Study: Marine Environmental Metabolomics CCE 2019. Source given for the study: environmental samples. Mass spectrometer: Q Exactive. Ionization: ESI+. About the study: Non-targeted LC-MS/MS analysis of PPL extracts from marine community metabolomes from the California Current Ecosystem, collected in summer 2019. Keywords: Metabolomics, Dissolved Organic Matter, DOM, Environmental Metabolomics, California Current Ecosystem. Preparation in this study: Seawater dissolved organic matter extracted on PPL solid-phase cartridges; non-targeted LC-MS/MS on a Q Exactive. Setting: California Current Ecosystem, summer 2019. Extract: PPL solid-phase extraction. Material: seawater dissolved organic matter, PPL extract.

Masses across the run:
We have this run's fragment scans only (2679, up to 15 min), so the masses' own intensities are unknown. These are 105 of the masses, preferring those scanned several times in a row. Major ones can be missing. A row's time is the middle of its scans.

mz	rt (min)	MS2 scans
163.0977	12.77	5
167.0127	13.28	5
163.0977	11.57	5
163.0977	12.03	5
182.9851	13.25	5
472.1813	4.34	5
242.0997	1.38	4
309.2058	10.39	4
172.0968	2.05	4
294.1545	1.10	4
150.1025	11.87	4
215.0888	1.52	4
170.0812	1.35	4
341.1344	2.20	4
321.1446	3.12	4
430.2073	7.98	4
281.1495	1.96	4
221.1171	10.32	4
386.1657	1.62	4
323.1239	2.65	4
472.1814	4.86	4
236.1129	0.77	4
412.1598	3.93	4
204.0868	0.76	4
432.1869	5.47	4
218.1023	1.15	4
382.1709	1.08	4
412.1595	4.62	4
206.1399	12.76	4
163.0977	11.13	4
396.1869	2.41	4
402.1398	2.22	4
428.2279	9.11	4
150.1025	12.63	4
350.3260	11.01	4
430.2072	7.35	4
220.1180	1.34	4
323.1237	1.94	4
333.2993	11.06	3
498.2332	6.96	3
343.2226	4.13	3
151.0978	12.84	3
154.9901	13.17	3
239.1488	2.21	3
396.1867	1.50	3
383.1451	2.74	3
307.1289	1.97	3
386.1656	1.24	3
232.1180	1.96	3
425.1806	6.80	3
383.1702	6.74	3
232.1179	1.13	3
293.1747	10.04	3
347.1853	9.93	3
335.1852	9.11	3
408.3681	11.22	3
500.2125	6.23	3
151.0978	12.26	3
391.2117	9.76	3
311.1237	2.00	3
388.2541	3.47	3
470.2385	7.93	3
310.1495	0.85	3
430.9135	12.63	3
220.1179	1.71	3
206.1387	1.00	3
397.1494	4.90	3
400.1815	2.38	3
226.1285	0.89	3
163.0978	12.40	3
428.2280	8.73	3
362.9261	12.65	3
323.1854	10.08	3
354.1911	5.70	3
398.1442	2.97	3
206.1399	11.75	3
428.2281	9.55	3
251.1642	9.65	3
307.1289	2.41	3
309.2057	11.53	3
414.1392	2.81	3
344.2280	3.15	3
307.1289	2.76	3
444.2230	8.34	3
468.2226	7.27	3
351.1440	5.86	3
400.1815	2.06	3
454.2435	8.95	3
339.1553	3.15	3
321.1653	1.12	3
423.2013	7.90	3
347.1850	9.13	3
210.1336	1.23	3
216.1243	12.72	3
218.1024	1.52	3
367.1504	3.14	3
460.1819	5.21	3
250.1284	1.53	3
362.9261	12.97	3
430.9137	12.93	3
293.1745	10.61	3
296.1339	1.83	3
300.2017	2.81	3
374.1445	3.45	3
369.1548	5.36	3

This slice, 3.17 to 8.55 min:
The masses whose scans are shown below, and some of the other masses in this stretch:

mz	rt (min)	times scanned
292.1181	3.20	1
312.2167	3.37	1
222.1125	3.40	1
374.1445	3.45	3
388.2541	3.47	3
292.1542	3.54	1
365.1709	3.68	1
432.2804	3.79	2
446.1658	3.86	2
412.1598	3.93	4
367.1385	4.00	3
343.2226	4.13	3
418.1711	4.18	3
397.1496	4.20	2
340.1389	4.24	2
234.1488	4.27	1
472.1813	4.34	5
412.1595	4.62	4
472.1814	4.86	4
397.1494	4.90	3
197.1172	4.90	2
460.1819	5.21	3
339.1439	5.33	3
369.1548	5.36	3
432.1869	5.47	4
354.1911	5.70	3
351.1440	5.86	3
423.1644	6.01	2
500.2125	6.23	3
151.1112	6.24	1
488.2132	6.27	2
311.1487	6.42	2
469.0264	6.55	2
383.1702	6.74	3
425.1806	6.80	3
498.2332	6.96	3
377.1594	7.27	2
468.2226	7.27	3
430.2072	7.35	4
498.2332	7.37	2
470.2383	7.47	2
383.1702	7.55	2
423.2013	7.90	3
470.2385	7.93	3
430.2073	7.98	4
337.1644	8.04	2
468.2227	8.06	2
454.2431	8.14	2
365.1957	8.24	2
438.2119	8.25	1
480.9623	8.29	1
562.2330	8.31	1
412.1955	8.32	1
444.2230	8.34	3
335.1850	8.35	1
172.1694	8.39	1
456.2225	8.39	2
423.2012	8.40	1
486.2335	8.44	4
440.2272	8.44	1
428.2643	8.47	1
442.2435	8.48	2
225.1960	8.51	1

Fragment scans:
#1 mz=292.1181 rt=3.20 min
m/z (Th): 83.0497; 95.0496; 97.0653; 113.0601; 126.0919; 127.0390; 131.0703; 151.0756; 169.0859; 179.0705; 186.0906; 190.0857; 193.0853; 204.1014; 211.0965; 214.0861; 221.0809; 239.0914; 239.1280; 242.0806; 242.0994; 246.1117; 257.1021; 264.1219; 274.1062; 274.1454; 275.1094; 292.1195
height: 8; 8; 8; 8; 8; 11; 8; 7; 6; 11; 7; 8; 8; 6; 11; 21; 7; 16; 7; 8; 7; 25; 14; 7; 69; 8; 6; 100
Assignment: Composition C15H18NO5+; not identified further.

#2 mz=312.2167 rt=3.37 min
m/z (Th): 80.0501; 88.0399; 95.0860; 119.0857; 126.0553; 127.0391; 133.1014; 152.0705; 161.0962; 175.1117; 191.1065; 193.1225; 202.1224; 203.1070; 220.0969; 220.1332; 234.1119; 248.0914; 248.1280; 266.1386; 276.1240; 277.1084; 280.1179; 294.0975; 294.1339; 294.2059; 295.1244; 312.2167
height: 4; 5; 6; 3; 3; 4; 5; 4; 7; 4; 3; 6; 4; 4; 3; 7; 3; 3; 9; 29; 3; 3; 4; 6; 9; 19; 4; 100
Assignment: Best ion formula, uncertain: C17H30NO4+.

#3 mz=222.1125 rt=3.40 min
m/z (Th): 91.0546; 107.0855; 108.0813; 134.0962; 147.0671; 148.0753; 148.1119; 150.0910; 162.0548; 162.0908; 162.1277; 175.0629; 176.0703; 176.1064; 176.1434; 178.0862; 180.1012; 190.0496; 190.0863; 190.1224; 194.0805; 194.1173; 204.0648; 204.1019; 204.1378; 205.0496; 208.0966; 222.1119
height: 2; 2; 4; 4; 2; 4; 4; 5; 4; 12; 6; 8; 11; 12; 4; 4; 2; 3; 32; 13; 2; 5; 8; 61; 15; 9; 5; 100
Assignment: Likely formula C12H15NO3 ([M+H]+, ion C12H16NO3+). (p = 0.89).
Peaks:
- 222.1119 C12H16NO3+ (precursor)
- 208.0966 C11H14NO3+ (loss of CH2)
- 204.1019 C12H14NO2+ (loss of H2O)
- 194.1173 C11H16NO2+ (loss of CO)
- 190.0863 C11H12NO2+ (loss of CH4O)
- 178.0862 C10H12NO2+ (loss of C2H4O)
- 176.0703 C10H10NO2+ (loss of C2H6O)
- 175.0629 C10H9NO2+•
- 162.0548 C9H8NO2+ (loss of C3H8O)
- 150.0910 C9H12NO+ (loss of C3H4O2)
- 148.1119 C10H14N+ (loss of C2H2O3)
- 148.0753 C9H10NO+ (loss of C3H6O2)
- 134.0962 C9H12N+ (loss of C3H4O3)
- 108.0813 C7H10N+ (loss of C5H6O3)

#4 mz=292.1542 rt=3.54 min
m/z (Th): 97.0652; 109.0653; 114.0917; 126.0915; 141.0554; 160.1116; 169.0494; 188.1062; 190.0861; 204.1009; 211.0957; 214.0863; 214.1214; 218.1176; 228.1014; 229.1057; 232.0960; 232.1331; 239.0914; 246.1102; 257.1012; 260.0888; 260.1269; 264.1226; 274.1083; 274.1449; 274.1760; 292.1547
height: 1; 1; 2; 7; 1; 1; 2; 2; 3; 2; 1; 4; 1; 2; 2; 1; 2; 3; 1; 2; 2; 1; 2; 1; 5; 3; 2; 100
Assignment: Best ion formula, uncertain: C16H22NO4+. The call may need more than this one scan. (p = 0.74).
Peaks:
- 292.1547 C16H22NO4+ (precursor)
- 274.1449 C16H20NO3+ (loss of H2O)
- 232.1331 C14H18NO2+ (loss of C2H4O2)
- 218.1176 C13H16NO2+ (loss of C3H6O2)
- 214.0863 C13H12NO2+
- 190.0861 C11H12NO2+ (loss of C5H10O2)
- 169.0494 C8H9O4+ (loss of C8H13N)
- 160.1116 C11H14N+ (loss of C5H8O4)
- 141.0554 C7H9O3+ (loss of C9H13NO)
- 126.0915 C7H12NO+ (loss of C9H10O3)
- 114.0917 C6H12NO+ (loss of C10H10O3)
- 109.0653 C7H9O+ (loss of C9H13NO3)
- 97.0652 C6H9O+ (loss of C10H13NO3)

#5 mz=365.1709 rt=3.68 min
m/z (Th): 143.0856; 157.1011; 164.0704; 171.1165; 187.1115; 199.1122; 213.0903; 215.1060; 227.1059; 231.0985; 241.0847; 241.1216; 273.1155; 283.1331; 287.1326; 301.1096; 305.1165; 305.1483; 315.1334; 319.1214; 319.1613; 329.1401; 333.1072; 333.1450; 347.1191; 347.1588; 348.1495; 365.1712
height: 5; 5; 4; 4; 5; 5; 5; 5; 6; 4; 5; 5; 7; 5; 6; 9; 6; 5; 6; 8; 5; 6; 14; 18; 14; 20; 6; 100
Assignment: Best ion formula, uncertain: C18H25N2O6+. The call may need more than this one scan.

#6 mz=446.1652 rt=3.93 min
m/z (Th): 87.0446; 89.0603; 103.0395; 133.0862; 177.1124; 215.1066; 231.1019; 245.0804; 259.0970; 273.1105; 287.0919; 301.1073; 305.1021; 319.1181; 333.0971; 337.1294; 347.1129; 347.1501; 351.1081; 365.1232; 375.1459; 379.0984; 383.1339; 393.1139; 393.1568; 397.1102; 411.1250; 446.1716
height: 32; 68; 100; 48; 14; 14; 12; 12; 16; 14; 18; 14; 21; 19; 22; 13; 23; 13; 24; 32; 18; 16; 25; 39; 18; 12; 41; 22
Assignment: Likely formula C19H24O11 ([M+NH4]+, ion C19H28NO11+). (p = 0.89).
Peaks:
- 446.1716 C19H28NO11+ (precursor)
- 383.1339 C18H23O9+ (loss of CH5NO2)
- 365.1232 C18H21O8+
- 351.1081 C17H19O8+
- 347.1129 C18H19O7+
- 337.1294 C17H21O7+ (loss of C2H7NO4)
- 333.0971 C17H17O7+
- 319.1181 C17H19O6+
- 305.1021 C16H17O6+
- 301.1073 C17H17O5+
- 287.0919 C16H15O5+
- 231.1019 C14H15O3+
- 215.1066 C14H15O2+
- 177.1124 C8H17O4+
- 133.0862 C6H13O3+
- 103.0395 C4H7O3+
- 89.0603 C4H9O2+
- 87.0446 C4H7O2+

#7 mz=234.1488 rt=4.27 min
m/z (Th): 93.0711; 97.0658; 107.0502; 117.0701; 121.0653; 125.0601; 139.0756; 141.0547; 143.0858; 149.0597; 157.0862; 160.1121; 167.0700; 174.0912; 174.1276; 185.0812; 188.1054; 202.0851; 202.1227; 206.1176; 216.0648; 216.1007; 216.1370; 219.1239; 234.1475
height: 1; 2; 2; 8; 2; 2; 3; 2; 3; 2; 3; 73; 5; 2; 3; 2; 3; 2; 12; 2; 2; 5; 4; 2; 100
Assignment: Tentative formulas, best first: C14H20NO2+ 0.92. If right, neutral C14H19NO2, [M+H]+. Under C14H20NO2+: assigned product ions: 202.1227 C13H16NO+, 174.1276 C12H16N+, 160.1121 C11H14N+, 143.0858 C11H11+, 117.0701 C9H9+. Losses from the precursor: CH4O to 202.1227.

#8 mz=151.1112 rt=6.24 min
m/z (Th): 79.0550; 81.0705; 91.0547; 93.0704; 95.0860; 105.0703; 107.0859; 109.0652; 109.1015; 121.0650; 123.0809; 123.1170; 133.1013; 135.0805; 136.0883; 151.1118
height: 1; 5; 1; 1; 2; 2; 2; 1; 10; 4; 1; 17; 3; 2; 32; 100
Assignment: Likely formula C10H14O ([M+H]+, ion C10H15O+). (p = 0.87).
Peaks:
- 151.1118 C10H15O+ (precursor)
- 136.0883 C9H12O+•
- 135.0805 C9H11O+ (loss of CH4)
- 133.1013 C10H13+ (loss of H2O)
- 123.1170 C9H15+ (loss of CO)
- 121.0650 C8H9O+ (loss of C2H6)
- 109.1015 C8H13+ (loss of C2H2O)
- 107.0859 C8H11+ (loss of C2H4O)
- 105.0703 C8H9+ (loss of C2H6O)
- 95.0860 C7H11+ (loss of C3H4O)
- 93.0704 C7H9+ (loss of C3H6O)
- 81.0705 C6H9+ (loss of C4H6O)
Candidates for C10H14O [M+H]+, with the chance of each:
- 2,3,4,4-tetramethylcyclohexa-2,5-dien-1-one, CC1=C(C)C(C)(C)C=CC1=O (10%)
- 2,3,4,5-tetramethylcyclohexa-2,4-dien-1-one, CC1=C(C)C(C)=C(C)C(=O)C1 (10%)
- 2,4,4,6-tetramethylcyclohexa-2,5-dien-1-one, CC1=CC(C)(C)C=C(C)C1=O (4%)
- 2,4,6,6-tetramethylcyclohexa-2,4-dien-1-one, CC1=CC(C)(C)C(=O)C(C)=C1 (3%)
- 2,3,5,5-tetramethyl-4-methylidenecyclopent-2-en-1-one, C=C1C(C)=C(C)C(=O)C1(C)C (3%)
- other (70%)

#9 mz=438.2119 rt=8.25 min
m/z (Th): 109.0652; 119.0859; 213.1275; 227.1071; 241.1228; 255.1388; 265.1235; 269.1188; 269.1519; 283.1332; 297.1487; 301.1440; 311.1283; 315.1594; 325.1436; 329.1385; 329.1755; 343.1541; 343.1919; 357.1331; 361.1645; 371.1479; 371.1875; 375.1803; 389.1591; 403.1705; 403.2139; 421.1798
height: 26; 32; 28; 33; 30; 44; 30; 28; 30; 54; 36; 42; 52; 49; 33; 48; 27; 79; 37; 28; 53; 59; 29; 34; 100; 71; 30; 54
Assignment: Likely formula C22H28O8 ([M+NH4]+, ion C22H32NO8+). (p = 0.97).
Peaks:
- 375.1803 C21H27O6+ (loss of CH5NO2)
- 343.1919 C21H27O4+ (loss of CH5NO4)
- 343.1541 C20H23O5+
- 329.1755 C20H25O4+ (loss of C2H7NO4)
- 329.1385 C19H21O5+
- 325.1436 C20H21O4+
- 315.1594 C19H23O4+ (loss of C3H9NO4)
- 311.1283 C19H19O4+
- 301.1440 C18H21O4+ (loss of C4H11NO4)
- 297.1487 C19H21O3+
- 255.1388 C17H19O2+ (loss of C5H13NO6)
- 241.1228 C16H17O2+ (loss of C6H15NO6)
- 227.1071 C15H15O2+
- 213.1275 C15H17O+
- 119.0859 C9H11+
- 109.0652 C7H9O+

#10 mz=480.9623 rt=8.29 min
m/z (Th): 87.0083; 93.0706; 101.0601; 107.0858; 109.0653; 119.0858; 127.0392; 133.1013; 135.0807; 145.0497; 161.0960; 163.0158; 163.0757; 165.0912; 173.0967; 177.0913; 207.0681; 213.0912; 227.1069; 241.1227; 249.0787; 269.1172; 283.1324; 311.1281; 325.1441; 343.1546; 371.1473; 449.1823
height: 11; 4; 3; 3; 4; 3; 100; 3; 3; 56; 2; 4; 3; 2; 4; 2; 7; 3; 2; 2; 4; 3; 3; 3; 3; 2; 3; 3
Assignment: By mass alone: 145.0497 C6H9O4+, 127.0392 C6H7O3+, 87.0083 C3H3O3+.

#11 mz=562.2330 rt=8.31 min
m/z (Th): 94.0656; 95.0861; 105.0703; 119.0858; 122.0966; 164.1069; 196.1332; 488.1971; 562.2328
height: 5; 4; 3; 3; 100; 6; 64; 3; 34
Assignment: Tentative formulas, best first: C34H32N3O5+ 0.28. By mass alone: 122.0966 C8H12N+, 94.0656 C6H8N+.

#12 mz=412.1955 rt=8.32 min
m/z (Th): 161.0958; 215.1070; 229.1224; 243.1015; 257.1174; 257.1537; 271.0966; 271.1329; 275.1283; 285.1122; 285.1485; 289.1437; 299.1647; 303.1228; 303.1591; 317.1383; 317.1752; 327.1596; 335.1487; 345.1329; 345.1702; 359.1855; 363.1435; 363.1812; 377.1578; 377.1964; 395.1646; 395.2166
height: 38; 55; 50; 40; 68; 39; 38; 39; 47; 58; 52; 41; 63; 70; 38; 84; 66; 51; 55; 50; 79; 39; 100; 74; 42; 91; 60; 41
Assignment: Likely formula C20H26O8 ([M+NH4]+, ion C20H30NO8+).

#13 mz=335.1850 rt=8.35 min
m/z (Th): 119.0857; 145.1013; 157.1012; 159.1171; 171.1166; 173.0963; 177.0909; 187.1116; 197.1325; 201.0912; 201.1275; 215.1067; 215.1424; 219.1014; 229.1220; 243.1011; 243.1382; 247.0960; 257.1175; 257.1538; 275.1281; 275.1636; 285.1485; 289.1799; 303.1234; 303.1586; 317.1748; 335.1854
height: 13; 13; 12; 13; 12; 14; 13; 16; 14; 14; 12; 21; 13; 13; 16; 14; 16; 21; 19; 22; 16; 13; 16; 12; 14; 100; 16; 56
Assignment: Composition C19H27O5+; not identified further. (p = 1.00).
Peaks:
- 335.1854 C19H27O5+ (precursor)
- 317.1748 C19H25O4+ (loss of H2O)
- 289.1799 C18H25O3+ (loss of CH2O2)
- 285.1485 C18H21O3+
- 275.1281 C16H19O4+ (loss of C3H8O)
- 257.1538 C17H21O2+ (loss of C2H6O3)
- 257.1175 C16H17O3+
- 243.1382 C16H19O2+ (loss of C3H8O3)
- 229.1220 C15H17O2+ (loss of C4H10O3)
- 219.1014 C13H15O3+ (loss of C6H12O2)
- 215.1067 C14H15O2+ (loss of C5H12O3)
- 201.1275 C14H17O+ (loss of C5H10O4)
- 201.0912 C13H13O2+ (loss of C6H14O3)
- 197.1325 C15H17+ (loss of C4H10O5)
- 187.1116 C13H15O+ (loss of C6H12O4)
- 177.0909 C11H13O2+ (loss of C8H14O3)
- 173.0963 C12H13O+ (loss of C7H14O4)
- 171.1166 C13H15+ (loss of C6H12O5)
- 159.1171 C12H15+ (loss of C7H12O5)
- 157.1012 C12H13+ (loss of C7H14O5)
- 145.1013 C11H13+ (loss of C8H14O5)
- 119.0857 C9H11+

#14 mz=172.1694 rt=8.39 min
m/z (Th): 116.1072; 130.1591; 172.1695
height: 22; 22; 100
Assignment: Likely formula C10H21NO ([M+H]+, ion C10H22NO+). (p = 0.99). Class: Carboxylic acids and derivatives.
Peaks:
- 172.1695 C10H22NO+ (precursor)
- 130.1591 C8H20N+ (loss of C2H2O)
- 116.1072 C6H14NO+ (loss of C4H8)
Candidates for C10H21NO [M+H]+, with the chance of each:
- N,N-Dibutylacetamide, CCCCN(CCCC)C(C)=O (39%)
- other (61%)

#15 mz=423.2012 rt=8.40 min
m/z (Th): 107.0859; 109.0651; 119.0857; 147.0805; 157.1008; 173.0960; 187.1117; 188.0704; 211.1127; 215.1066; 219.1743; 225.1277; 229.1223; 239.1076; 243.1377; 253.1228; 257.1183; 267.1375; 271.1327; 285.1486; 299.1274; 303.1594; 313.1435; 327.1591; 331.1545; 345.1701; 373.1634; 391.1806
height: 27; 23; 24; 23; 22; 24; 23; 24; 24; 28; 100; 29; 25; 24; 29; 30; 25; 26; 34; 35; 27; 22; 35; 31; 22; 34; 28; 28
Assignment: Likely formula C22H30O8 ([M+H]+, ion C22H31O8+). (p = 0.86).
Peaks:
- 345.1701 C20H25O5+ (loss of C2H6O3)
- 331.1545 C19H23O5+ (loss of C3H8O3)
- 313.1435 C19H21O4+
- 303.1594 C18H23O4+ (loss of C4H8O4)
- 285.1486 C18H21O3+ (loss of C4H10O5)
- 257.1183 C16H17O3+ (loss of C6H14O5)
- 229.1223 C15H17O2+ (loss of C7H14O6)
- 225.1277 C16H17O+ (loss of C6H14O7)
- 219.1743 C15H23O+
- 215.1066 C14H15O2+
- 211.1127 C15H15O+
- 187.1117 C13H15O+
- 173.0960 C12H13O+
- 157.1008 C12H13+
- 147.0805 C10H11O+
- 119.0857 C9H11+
- 109.0651 C7H9O+
- 107.0859 C8H11+

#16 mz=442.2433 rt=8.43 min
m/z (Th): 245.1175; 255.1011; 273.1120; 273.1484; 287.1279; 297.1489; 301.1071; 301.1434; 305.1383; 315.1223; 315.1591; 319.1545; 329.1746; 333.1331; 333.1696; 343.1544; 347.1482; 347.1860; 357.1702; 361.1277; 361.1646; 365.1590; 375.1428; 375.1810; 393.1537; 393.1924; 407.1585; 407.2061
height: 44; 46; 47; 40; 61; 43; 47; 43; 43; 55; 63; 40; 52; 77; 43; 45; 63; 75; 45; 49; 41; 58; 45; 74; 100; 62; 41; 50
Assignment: Likely formula C22H32O8 ([M+NH4]+, ion C22H36NO8+).

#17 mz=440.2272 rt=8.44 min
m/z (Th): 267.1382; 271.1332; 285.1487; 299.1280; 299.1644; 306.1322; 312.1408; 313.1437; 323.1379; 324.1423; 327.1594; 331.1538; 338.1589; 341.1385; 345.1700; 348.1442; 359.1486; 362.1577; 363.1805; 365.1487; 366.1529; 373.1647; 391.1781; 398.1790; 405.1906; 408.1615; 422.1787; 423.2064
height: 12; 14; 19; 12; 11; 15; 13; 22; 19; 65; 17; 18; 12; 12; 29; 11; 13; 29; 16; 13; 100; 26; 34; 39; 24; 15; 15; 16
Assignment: Likely formula C22H30O8 ([M+NH4]+, ion C22H34NO8+).

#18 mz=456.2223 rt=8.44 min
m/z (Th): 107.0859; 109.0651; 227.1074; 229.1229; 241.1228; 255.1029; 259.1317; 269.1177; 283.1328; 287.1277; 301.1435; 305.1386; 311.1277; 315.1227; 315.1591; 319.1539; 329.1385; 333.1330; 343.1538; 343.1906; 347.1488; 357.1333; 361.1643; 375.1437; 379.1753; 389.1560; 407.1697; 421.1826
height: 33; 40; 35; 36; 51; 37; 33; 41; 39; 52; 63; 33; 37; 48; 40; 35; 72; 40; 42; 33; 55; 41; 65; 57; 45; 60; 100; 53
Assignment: Composition C22H34NO9+; not identified further.

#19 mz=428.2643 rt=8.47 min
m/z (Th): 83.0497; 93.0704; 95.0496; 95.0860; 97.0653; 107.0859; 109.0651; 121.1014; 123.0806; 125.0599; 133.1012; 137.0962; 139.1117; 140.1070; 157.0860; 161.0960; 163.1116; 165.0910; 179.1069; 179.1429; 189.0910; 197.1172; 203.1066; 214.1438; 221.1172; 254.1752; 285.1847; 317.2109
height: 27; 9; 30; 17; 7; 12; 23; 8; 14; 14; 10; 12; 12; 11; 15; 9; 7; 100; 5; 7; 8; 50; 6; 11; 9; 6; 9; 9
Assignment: Likely formula C22H37NO7 ([M+H]+, ion C22H38NO7+). (p = 0.89).
Peaks:
- 254.1752 C14H24NO3+ (loss of C8H14O4)
- 221.1172 C13H17O3+
- 214.1438 C11H20NO3+
- 203.1066 C13H15O2+
- 197.1172 C11H17O3+
- 189.0910 C12H13O2+
- 179.1429 C12H19O+
- 179.1069 C11H15O2+
- 165.0910 C10H13O2+
- 163.1116 C11H15O+
- 161.0960 C11H13O+
- 157.0860 C8H13O3+
- 140.1070 C8H14NO+
- 139.1117 C9H15O+
- 137.0962 C9H13O+
- 133.1012 C10H13+
- 125.0599 C7H9O2+
- 123.0806 C8H11O+
- 121.1014 C9H13+
- 109.0651 C7H9O+
- 107.0859 C8H11+
- 97.0653 C6H9O+
- 95.0860 C7H11+
- 95.0496 C6H7O+
- 93.0704 C7H9+
- 83.0497 C5H7O+

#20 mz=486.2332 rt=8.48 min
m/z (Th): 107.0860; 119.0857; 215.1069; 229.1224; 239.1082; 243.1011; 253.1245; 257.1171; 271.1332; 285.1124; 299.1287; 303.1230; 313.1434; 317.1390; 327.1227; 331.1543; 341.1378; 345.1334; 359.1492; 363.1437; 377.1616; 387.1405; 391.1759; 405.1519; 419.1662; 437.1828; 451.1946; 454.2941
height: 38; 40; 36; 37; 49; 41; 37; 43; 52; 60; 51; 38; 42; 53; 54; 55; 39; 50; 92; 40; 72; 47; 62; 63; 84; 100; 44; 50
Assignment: Likely formula C23H32O10 ([M+NH4]+, ion C23H36NO10+).

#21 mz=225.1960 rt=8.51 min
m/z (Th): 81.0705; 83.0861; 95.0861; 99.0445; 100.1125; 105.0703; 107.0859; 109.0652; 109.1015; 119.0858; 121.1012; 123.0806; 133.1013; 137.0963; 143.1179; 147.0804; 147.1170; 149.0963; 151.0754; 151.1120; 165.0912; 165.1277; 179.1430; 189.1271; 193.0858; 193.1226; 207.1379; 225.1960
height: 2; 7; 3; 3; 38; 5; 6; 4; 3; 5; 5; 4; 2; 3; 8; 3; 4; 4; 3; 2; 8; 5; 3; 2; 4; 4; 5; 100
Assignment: Likely Dicyclohexylurea, O=C(NC1CCCCC1)NC1CCCCC1 (C13H24N2O, [M+H]+). (p = 0.70).
Peaks:
- 225.1960 C13H25N2O+ (precursor)
- 179.1430 C12H19O+ (loss of CH6N2)
- 165.1277 C11H17O+ (loss of C2H8N2)
- 151.1120 C10H15O+ (loss of C3H10N2)
- 147.1170 C11H15+
- 143.1179 C7H15N2O+ (loss of C6H10)
- 137.0963 C9H13O+ (loss of C4H12N2)
- 133.1013 C10H13+
- 123.0806 C8H11O+ (loss of C5H14N2)
- 121.1012 C9H13+ (loss of C4H12N2O)
- 119.0858 C9H11+
- 109.1015 C8H13+ (loss of C5H12N2O)
- 109.0652 C7H9O+ (loss of C6H16N2)
- 107.0859 C8H11+ (loss of C5H14N2O)
- 105.0703 C8H9+
- 100.1125 C6H14N+ (loss of C7H11NO)
- 95.0861 C7H11+ (loss of C6H14N2O)
- 83.0861 C6H11+ (loss of C7H14N2O)
- 81.0705 C6H9+ (loss of C7H16N2O)
Candidates for C13H24N2O [M+H]+, with the chance of each:
- Dicyclohexylurea, O=C(NC1CCCCC1)NC1CCCCC1 (70%)
- other (30%)

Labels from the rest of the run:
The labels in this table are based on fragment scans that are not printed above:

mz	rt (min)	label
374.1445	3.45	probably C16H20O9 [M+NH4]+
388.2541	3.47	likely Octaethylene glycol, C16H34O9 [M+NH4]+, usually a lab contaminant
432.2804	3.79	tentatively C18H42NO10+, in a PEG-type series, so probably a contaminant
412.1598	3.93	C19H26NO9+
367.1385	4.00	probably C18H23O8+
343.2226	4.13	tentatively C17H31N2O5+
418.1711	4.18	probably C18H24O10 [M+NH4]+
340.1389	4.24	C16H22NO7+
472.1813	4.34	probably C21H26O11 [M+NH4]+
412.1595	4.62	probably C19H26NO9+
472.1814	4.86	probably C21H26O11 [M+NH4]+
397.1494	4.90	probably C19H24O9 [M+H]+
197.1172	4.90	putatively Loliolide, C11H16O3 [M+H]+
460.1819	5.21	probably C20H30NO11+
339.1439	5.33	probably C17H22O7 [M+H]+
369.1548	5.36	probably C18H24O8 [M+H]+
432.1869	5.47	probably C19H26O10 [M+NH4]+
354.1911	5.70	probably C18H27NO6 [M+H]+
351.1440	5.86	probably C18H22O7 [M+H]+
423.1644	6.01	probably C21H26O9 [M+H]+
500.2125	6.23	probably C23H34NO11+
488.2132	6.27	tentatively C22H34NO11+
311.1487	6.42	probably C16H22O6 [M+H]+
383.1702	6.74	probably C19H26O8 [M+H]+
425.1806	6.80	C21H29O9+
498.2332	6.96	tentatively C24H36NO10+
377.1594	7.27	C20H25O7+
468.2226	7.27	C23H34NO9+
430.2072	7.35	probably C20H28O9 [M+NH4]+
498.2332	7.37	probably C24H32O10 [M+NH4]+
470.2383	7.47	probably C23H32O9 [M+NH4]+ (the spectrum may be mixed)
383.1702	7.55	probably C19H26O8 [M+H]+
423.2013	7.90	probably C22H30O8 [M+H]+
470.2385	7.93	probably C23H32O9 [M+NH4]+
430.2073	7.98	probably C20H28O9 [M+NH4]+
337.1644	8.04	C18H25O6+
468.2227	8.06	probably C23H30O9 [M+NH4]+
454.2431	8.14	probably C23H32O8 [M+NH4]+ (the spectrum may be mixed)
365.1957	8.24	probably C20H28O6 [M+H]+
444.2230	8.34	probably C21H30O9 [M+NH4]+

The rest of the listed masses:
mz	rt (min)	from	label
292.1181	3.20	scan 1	probably C15H18NO5+
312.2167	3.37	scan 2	tentatively C17H30NO4+
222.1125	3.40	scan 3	probably C12H15NO3 [M+H]+
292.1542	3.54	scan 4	tentatively C16H22NO4+
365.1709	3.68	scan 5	tentatively C18H25N2O6+
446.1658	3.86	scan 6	probably C19H24O11 [M+NH4]+
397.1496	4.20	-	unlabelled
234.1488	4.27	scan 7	unlabelled
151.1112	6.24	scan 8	probably C10H14O [M+H]+
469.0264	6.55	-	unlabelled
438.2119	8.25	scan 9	probably C22H28O8 [M+NH4]+
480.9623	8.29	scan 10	unlabelled
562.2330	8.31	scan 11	unlabelled
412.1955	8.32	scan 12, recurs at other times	probably C20H26O8 [M+NH4]+ (perhaps background, or a peak's tail)
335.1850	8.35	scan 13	C19H27O5+
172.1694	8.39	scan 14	probably C10H21NO [M+H]+
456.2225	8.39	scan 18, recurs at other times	probably C22H34NO9+ (perhaps background, or a peak's tail)
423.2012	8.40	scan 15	probably C22H30O8 [M+H]+
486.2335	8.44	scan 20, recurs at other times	probably C23H32O10 [M+NH4]+ (perhaps background, or a peak's tail)
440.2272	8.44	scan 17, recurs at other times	probably C22H30O8 [M+NH4]+ (perhaps background, or a peak's tail)
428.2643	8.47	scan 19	probably C22H37NO7 [M+H]+
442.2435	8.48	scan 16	probably C22H32O8 [M+NH4]+
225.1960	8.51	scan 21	likely Dicyclohexylurea, C13H24N2O [M+H]+, usually a lab contaminant